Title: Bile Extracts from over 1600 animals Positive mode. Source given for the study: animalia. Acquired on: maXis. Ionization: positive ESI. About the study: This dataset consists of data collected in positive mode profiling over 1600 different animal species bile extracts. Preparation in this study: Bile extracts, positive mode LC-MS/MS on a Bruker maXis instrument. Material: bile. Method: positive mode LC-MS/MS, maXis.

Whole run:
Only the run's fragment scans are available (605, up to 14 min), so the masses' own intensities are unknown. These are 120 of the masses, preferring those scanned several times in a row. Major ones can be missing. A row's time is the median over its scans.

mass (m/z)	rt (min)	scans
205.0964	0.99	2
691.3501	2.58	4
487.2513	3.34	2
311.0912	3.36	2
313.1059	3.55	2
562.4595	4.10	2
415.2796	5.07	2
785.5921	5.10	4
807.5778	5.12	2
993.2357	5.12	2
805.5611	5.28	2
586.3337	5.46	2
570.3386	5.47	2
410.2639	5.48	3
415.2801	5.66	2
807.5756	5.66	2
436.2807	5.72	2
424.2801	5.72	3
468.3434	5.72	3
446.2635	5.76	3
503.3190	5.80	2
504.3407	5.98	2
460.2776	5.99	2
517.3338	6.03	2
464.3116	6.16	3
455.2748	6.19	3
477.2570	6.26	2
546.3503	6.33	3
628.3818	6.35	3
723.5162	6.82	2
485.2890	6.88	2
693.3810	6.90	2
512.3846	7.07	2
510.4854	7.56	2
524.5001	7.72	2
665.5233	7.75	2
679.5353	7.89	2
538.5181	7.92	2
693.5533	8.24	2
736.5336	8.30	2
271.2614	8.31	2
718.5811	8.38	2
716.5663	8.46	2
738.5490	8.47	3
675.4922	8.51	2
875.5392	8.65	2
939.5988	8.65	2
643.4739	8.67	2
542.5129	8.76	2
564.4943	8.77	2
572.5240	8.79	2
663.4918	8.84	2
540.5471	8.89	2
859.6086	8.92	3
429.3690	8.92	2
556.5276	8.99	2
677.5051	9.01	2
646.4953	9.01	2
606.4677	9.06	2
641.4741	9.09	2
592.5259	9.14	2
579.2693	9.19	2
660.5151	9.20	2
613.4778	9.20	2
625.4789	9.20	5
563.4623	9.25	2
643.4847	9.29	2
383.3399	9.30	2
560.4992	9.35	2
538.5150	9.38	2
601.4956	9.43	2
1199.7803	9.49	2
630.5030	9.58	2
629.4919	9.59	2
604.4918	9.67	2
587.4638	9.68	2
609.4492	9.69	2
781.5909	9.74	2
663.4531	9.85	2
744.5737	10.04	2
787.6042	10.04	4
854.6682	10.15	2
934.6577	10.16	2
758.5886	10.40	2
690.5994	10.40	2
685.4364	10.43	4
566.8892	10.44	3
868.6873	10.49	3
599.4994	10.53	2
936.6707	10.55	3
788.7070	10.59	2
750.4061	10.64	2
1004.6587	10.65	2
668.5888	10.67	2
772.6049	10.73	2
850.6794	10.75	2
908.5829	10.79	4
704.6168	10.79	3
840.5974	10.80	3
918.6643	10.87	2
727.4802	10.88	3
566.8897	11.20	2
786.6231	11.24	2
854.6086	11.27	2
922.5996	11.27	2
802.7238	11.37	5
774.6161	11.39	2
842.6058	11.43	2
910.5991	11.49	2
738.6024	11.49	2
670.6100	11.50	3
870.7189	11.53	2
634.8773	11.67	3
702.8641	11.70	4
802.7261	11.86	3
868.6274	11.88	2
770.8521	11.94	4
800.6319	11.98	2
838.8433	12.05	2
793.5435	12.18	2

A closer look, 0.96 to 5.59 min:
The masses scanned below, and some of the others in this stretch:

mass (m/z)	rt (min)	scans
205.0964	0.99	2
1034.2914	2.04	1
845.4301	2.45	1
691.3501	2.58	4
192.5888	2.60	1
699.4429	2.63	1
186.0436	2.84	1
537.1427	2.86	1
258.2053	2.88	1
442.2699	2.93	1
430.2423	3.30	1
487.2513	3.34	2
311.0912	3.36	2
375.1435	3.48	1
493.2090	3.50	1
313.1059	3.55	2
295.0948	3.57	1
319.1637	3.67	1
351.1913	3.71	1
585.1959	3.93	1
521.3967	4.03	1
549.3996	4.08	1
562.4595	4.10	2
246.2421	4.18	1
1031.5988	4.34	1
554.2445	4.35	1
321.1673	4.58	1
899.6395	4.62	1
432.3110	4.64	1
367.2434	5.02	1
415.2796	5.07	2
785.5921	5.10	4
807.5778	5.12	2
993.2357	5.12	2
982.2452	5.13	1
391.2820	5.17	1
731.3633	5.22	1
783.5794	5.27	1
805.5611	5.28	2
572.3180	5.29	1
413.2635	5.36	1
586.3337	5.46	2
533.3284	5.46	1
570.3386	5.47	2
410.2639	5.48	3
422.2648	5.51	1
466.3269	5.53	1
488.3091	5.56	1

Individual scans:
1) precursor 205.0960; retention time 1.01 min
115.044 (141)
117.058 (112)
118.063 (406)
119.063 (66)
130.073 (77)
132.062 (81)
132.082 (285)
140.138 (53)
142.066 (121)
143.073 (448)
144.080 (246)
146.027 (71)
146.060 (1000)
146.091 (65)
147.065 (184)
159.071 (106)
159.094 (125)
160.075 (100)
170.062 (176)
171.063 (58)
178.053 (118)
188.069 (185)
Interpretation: The ion is C11H13N2O2+. A better scan would help confirm this. (p = 0.90).
Peaks:
  144.080 C10H10N+
  146.060 C9H8NO+
  160.075 C10H10NO+
  188.069 C11H10NO2+
Chance of each structure for C11H12N2O2 [M+H]+:
  Tryptophan, NC(Cc1c[nH]c2ccccc12)C(=O)O, p=0.19
  something else, p=0.81

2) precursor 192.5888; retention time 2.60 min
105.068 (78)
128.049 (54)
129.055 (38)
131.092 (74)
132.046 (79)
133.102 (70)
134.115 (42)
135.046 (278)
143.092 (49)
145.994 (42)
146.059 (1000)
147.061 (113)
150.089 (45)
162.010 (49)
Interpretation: No annotation.

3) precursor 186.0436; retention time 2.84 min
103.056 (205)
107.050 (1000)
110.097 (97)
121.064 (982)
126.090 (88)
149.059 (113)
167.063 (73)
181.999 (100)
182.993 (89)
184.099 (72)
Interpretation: Low-mass fragments fit 107.050 C7H7O+.

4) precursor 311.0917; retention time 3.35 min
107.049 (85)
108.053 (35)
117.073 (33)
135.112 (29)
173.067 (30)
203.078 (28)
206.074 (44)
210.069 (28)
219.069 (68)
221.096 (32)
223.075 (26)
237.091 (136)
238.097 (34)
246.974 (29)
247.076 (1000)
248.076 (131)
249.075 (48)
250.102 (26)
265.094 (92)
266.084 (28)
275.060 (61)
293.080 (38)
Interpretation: Ion C18H15O5+, likely [M+H]+ of C18H14O5; structure open. A better scan would help confirm this. (p = 0.82).
Peaks:
  107.049 C7H7O+
  237.091 C16H13O2+
  247.076 C17H11O2+

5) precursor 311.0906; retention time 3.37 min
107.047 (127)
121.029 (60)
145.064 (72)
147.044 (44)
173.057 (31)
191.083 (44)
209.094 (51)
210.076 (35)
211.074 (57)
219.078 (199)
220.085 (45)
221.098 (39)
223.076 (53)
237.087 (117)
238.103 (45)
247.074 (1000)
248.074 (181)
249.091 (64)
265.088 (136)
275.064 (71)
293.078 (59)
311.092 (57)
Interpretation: Ion C18H15O5+, likely [M+H]+ of C18H14O5; structure open. (p = 0.86).
Peaks:
  121.029 C7H5O2+
  145.064 C10H9O+
  147.044 C9H7O2+
  191.083 C15H11+
  209.094 C15H13O+
  211.074 C14H11O2+
  219.078 C16H11O+
  223.076 C15H11O2+
  247.074 C17H11O2+
  249.091 C17H13O2+
  293.078 C18H13O4+
  311.092 C18H15O5+ (precursor)

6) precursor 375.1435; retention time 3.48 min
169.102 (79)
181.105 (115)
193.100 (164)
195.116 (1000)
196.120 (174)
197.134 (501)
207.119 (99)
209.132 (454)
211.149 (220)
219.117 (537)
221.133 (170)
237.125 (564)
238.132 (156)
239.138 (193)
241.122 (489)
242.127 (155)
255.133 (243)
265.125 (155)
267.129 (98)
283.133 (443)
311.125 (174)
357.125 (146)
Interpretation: Ion C20H23O7+, likely [M+H]+ of C20H22O7; structure open. (p = 0.73).
Peaks:
  169.102 C13H13+
  193.100 C15H13+
  195.116 C15H15+
  197.134 C15H17+
  209.132 C16H17+
  211.149 C16H19+
  219.117 C17H15+
  221.133 C17H17+
  237.125 C17H17O+
  241.122 C16H17O2+
  283.133 C18H19O3+
  311.125 C19H19O4+

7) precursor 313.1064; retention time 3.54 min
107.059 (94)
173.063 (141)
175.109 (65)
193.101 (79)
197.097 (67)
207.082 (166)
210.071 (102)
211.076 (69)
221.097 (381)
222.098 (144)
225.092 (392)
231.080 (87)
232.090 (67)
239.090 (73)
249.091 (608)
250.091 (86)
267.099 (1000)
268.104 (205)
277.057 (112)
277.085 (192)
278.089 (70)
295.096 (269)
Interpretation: Ion C18H17O5+, likely [M+H]+ of C18H16O5; structure open. (p = 0.86).
Peaks:
  193.101 C15H13+
  211.076 C14H11O2+
  221.097 C16H13O+
  225.092 C15H13O2+
  231.080 C17H11O+
  249.091 C17H13O2+
  267.099 C17H15O3+
  277.085 C18H13O3+
  295.096 C18H15O4+

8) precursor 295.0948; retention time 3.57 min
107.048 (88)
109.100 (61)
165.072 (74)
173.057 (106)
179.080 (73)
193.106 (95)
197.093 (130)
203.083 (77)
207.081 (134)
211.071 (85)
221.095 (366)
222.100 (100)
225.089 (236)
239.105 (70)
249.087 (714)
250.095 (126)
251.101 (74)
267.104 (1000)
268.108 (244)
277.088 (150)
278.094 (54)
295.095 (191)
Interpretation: Comes out with scan 7, and together they fit one molecule, C18H16O5, as [M+H]+ there and [M+H-H2O]+ here. So this ion is probably C18H15O4+.

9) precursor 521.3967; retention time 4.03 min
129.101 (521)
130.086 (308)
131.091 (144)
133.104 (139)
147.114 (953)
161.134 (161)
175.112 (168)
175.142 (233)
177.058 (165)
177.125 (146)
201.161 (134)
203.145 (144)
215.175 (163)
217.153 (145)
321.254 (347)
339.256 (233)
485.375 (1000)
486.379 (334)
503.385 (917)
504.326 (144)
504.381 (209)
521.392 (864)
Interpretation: Best ion formula, uncertain: C30H53N2O5+. The call may need more than this one scan. (p = 0.62).
Peaks:
  129.101 C6H13N2O+
  130.086 C6H12NO2+
  175.112 C12H15O+
  175.142 C8H19N2O2+
  215.175 C11H23N2O2+
  217.153 C10H21N2O3+
  321.254 C19H33N2O2+
  485.375 C30H49N2O3+
  503.385 C30H51N2O4+
  521.392 C30H53N2O5+ (precursor)

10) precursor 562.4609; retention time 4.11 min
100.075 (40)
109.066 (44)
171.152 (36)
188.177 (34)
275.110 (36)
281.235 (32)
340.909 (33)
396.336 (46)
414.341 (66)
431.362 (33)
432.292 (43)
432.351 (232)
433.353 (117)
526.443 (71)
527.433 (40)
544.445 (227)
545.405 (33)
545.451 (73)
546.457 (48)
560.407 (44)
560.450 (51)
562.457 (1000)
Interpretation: Losses from the precursor: 2 H2O to 526.443.

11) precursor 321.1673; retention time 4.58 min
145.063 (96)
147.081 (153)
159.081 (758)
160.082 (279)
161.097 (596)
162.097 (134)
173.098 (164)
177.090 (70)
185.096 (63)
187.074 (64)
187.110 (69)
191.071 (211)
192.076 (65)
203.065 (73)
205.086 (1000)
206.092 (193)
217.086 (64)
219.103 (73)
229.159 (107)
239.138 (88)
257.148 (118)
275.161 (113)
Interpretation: Ion C18H25O5+, likely [M+H]+ of C18H24O5; structure open. (p = 0.78).
Peaks:
  147.081 C10H11O+
  159.081 C11H11O+
  161.097 C11H13O+
  177.090 C11H13O2+
  185.096 C13H13O+
  187.074 C12H11O2+
  187.110 C13H15O+
  191.071 C11H11O3+
  205.086 C12H13O3+
  217.086 C13H13O3+
  229.159 C16H21O+
  275.161 C17H23O3+

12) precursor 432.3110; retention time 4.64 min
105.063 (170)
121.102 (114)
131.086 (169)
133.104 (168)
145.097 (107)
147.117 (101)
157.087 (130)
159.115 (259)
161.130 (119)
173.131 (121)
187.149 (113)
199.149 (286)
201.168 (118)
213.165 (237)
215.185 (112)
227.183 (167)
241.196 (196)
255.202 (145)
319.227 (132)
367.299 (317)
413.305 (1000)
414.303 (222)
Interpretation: The ion is C26H42NO4+. A better scan would help confirm this.

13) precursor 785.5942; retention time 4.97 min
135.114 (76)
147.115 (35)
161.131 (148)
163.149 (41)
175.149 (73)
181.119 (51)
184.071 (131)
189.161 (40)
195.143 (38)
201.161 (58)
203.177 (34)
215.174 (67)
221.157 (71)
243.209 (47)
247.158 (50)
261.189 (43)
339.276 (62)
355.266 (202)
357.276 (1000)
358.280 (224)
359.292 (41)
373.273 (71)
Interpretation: Not annotated.

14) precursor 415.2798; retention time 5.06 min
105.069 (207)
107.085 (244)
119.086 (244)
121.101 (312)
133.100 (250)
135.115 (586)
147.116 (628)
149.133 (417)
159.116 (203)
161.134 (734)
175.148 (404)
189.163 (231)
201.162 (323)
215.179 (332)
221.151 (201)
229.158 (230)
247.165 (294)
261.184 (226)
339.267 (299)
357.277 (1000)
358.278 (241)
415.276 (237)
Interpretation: The ion is C24H40NaO4+. (p = 1.00). Likely class: Steroids and steroid derivatives.
Peaks:
  105.069 C8H9+
  107.085 C8H11+
  119.086 C9H11+
  121.101 C9H13+
  133.100 C10H13+
  147.116 C11H15+
  149.133 C11H17+
  159.116 C12H15+
  175.148 C13H19+
  189.163 C14H21+
  215.179 C16H23+
  229.158 C16H21O+
  247.165 C14H24NaO2+
  415.276 C24H40NaO4+ (precursor)

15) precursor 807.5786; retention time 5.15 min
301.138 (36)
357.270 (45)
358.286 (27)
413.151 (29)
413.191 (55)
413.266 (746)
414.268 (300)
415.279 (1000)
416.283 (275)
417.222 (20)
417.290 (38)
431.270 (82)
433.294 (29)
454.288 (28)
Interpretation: The ion is C48H80NaO8+. (p = 1.00). Likely class: Steroids and steroid derivatives.
Peaks:
  415.279 C24H40NaO4+
Chance of each structure for C24H40O4 [2M+Na]+:
  Deoxycholic acid, CC(CCC(=O)O)C1CCC2C3CCC4CC(O)CCC4(C)C3CC(O)C12C, p=0.16
  ChenoDeoxyCholic acid, CC(CCC(=O)O)C1CCC2C3C(O)CC4CC(O)CCC4(C)C3CCC12C, p=0.11
  Hyodeoxycholic acid, CC(CCC(=O)O)C1CCC2C3CC(O)C4CC(O)CCC4(C)C3CCC12C, p=0.07
  CC(CCC(=O)O)C1CCC2C3CCC4CC(O)CCC4(C)C3C(O)CC12C, p=0.04
  something else, p=0.62

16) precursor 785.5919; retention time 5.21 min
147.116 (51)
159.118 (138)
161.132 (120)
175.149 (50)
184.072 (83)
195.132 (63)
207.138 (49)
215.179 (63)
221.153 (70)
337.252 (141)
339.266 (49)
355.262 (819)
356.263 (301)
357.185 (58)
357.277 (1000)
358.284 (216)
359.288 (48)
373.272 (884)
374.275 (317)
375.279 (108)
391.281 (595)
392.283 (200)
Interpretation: Best ion formula, uncertain: C48H81O8+. (p = 0.58).
Peaks:
  147.116 C11H15+
  161.132 C12H17+
  207.138 C13H19O2+
  215.179 C16H23+
  221.153 C14H21O2+
  337.252 C24H33O+
  339.266 C24H35O+
  355.262 C24H35O2+
  357.185 C25H25O2+
  357.277 C24H37O2+
  373.272 C24H37O3+
  391.281 C24H39O4+

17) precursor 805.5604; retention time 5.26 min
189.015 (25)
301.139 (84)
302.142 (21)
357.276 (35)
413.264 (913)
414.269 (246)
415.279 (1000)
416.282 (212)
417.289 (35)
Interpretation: Best ion formula, uncertain: C48H78NaO8+. (p = 0.64). Likely class: Steroids and steroid derivatives.
Peaks:
  301.139 C16H22NaO4+
  415.279 C24H40NaO4+
Chance of each structure for C48H78O8 [M+Na]+:
  CC(CCC(=O)OC1CCC2(C)C(C1)CC(O)C1C2CC(O)C2(C)C(C(C)CCC(=O)O)CCC12)C1CCC2C3CCC4CC(O)CCC4(C)C3CC(O)C12C, p=0.13
  CC(CCC(=O)OC1CCC2(C)C(C1)CC(O)C1C2CC(O)C2(C)C(C(C)CCC(=O)O)CCC12)C1CCC2C3C(O)CC4CC(O)CCC4(C)C3CCC12C, p=0.11
  something else, p=0.76

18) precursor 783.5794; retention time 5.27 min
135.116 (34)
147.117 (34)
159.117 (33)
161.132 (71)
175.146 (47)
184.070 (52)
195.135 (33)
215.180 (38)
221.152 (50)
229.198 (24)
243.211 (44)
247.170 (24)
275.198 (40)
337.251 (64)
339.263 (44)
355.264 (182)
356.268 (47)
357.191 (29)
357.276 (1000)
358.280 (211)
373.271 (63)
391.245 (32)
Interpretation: Tentatively CC(CCC(=O)O)C1CCC2C3C(O)CC4CC(OC(=O)CCC(C)C5CCC6C7C(O)CC8CC(O)CCC8(C)C7CC(O)C56C)CCC4(C)C3CCC12C or a related isomer (C48H78O8, [M+H]+). (p = 0.51).
Peaks:
  161.132 C12H17+
  175.146 C13H19+
  221.152 C14H21O2+
  243.211 C18H27+
  337.251 C24H33O+
  355.264 C24H35O2+
  357.276 C24H37O2+
  373.271 C24H37O3+
Chance of each structure for C48H78O8 [M+H]+:
  CC(CCC(=O)O)C1CCC2C3C(O)CC4CC(OC(=O)CCC(C)C5CCC6C7C(O)CC8CC(O)CCC8(C)C7CC(O)C56C)CCC4(C)C3CCC12C, p=0.38
  CC(CCC(=O)OC1CCC2(C)C(C1)CC(O)C1C2CC(O)C2(C)C(C(C)CCC(=O)O)CCC12)C1CCC2C3CCC4CC(O)CCC4(C)C3CC(O)C12C, p=0.10
  CC(CCC(=O)OC1CCC2(C)C(C1)CC(O)C1C2CC(O)C2(C)C(C(C)CCC(=O)O)CCC12)C1CCC2C3C(O)CC4CC(O)CCC4(C)C3CCC12C, p=0.07
  something else, p=0.45

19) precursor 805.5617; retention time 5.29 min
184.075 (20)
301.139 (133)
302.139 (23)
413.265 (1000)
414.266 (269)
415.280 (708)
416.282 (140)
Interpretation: Elutes with scan 18, and together they fit one molecule, C48H78O8, as [M+H]+ there and [M+Na]+ here. That would make the ion C48H78NaO8+.
Peaks:
  301.139 C16H22NaO4+

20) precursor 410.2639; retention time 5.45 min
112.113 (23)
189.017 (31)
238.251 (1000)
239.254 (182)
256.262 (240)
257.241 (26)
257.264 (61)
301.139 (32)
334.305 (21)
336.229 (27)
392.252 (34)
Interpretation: Probably LPE O-14:1, C19H40NO6P, as [M+H]+. (p = 0.73).
Peaks:
  238.251 C16H32N+
  256.262 C16H34NO+

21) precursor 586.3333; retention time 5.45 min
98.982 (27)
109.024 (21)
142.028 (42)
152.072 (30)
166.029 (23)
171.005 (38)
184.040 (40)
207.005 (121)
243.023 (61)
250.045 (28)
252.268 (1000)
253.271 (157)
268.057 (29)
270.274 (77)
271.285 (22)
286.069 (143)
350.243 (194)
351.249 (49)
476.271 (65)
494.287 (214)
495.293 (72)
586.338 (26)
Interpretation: Formula candidates: C26H53NO11P+, score 0.09.

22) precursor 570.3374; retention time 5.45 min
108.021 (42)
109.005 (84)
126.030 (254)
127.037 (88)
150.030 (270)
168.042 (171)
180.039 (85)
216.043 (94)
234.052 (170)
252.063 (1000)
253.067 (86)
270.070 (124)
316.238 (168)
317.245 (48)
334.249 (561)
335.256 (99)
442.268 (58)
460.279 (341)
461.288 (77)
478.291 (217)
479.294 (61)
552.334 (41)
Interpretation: Formula candidates: C31H49NNaO7+, score 0.11.

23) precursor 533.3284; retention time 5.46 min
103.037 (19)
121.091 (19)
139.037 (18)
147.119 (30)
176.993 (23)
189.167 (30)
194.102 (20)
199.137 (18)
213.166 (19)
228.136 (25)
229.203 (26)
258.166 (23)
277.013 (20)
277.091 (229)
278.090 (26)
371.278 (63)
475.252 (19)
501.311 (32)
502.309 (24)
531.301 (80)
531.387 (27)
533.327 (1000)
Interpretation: Losses from the precursor: C6H10O5 to 371.278. Low-mass fragments fit 103.037 C4H7O3+.

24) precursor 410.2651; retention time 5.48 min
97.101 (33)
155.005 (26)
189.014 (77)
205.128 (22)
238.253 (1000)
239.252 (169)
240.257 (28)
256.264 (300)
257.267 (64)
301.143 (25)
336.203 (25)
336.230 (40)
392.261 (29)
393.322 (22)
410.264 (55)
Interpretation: Probably LPE O-14:1, C19H40NO6P, as [M+H]+. A better scan would help confirm this. (p = 0.70).
Peaks:
  238.253 C16H32N+
  256.264 C16H34NO+
  410.264 C19H41NO6P+ (precursor)

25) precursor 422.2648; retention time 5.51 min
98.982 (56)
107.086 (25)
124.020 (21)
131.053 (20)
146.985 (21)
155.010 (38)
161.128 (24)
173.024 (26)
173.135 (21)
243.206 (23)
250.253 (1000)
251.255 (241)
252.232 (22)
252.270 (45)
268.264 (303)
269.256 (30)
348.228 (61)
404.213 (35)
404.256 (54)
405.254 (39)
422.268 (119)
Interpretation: Tentatively the lipid LPE O-15:2 (C20H40NO6P, [M+H]+). (p = 0.55).
Peaks:
  98.982 H4O4P+
  250.253 C17H32N+
  252.270 C17H34N+
  268.264 C17H34NO+
  348.228 C17H35NO4P+
  404.256 C20H39NO5P+
  422.268 C20H41NO6P+ (precursor)

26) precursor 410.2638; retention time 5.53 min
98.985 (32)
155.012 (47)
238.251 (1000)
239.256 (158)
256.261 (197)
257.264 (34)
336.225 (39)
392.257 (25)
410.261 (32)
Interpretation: Ion C19H41NO6P+, likely [M+H]+ of C19H40NO6P; structure open. (p = 0.80).
Peaks:
  238.251 C16H32N+
  256.261 C16H34NO+
  410.261 C19H41NO6P+ (precursor)

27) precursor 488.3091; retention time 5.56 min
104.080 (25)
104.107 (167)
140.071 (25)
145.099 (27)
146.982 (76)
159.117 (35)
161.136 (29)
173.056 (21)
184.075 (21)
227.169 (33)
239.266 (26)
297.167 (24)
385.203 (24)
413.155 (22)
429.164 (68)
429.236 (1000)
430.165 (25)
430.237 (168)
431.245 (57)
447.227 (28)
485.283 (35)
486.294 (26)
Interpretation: Probably LPC O-15:1, C23H48NO6P, as [M+Na]+. (p = 0.75).
Peaks:
  104.107 C5H14NO+
  429.236 C20H39NaO6P+

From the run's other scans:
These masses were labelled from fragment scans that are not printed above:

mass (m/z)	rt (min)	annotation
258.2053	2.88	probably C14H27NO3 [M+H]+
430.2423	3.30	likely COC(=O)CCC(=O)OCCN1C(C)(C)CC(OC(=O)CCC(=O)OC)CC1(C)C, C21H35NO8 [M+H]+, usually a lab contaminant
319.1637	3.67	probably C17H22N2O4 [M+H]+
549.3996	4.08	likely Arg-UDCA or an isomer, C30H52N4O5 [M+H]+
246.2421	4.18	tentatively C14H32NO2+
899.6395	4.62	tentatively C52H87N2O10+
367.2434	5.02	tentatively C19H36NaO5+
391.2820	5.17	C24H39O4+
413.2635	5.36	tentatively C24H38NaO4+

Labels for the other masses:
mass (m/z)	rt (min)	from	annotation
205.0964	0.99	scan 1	probably C11H13N2O2+
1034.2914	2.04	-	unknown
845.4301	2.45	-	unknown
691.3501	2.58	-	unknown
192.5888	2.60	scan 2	unknown
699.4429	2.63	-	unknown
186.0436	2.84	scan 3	unknown
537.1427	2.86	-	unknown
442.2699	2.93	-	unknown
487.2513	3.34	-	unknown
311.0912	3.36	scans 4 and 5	probably C18H14O5 [M+H]+
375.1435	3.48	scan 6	probably C20H22O7 [M+H]+
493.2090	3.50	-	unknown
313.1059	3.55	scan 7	probably C18H16O5 [M+H]+
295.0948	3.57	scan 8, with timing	probably [M+H-H2O]+ of the molecule that gives 313.1059 (C18H16O5)
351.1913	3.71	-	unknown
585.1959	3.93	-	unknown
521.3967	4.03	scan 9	tentatively C30H53N2O5+
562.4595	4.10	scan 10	unknown
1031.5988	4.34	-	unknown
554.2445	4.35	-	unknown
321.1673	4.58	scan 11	probably C18H24O5 [M+H]+
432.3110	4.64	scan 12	probably C26H42NO4+
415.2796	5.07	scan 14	C24H40NaO4+
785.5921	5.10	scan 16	tentatively C48H81O8+
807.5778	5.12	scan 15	C48H80NaO8+
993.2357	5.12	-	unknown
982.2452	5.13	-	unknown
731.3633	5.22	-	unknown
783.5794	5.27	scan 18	tentatively CC(CCC(=O)O)C1CCC2C3C(O)CC4CC(OC(=O)CCC(C)C5CCC6C7C(O)CC8CC(O)CCC8(C)C7CC(O)C56C)CCC4(C)C3CCC12C or an isomer, C48H78O8 [M+H]+
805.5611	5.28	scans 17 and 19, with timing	probably [M+Na]+ of the molecule that gives 783.5794 (C48H78O8)
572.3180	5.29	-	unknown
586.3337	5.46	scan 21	unknown
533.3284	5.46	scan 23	unknown
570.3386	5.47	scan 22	unknown
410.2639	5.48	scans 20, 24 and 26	likely LPE O-14:1, C19H40NO6P [M+H]+
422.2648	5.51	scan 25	tentatively LPE O-15:2, C20H40NO6P [M+H]+
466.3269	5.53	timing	probably [M+H]+ of the molecule that gives 488.3091 (likely LPC O-15:1)
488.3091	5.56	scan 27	likely LPC O-15:1, C23H48NO6P [M+Na]+

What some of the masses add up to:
- At 3.55 min, 2 masses probably come from one molecule, C18H16O5: 313.1059 [M+H]+ and 295.0948 [M+H-H2O]+.
- At 5.27 min, 2 masses probably come from one molecule, tentatively CC(CCC(=O)O)C1CCC2C3C(O)CC4CC(OC(=O)CCC(C)C5CCC6C7C(O)CC8CC(O)CCC8(C)C7CC(O)C56C)CCC4(C)C3CCC12C or an isomer (C48H78O8): 783.5794 [M+H]+ and 805.5611 [M+Na]+.
- At 5.56 min, 2 masses probably come from one molecule, likely LPC O-15:1 (C23H48NO6P): 488.3091 [M+Na]+ and 466.3269 [M+H]+.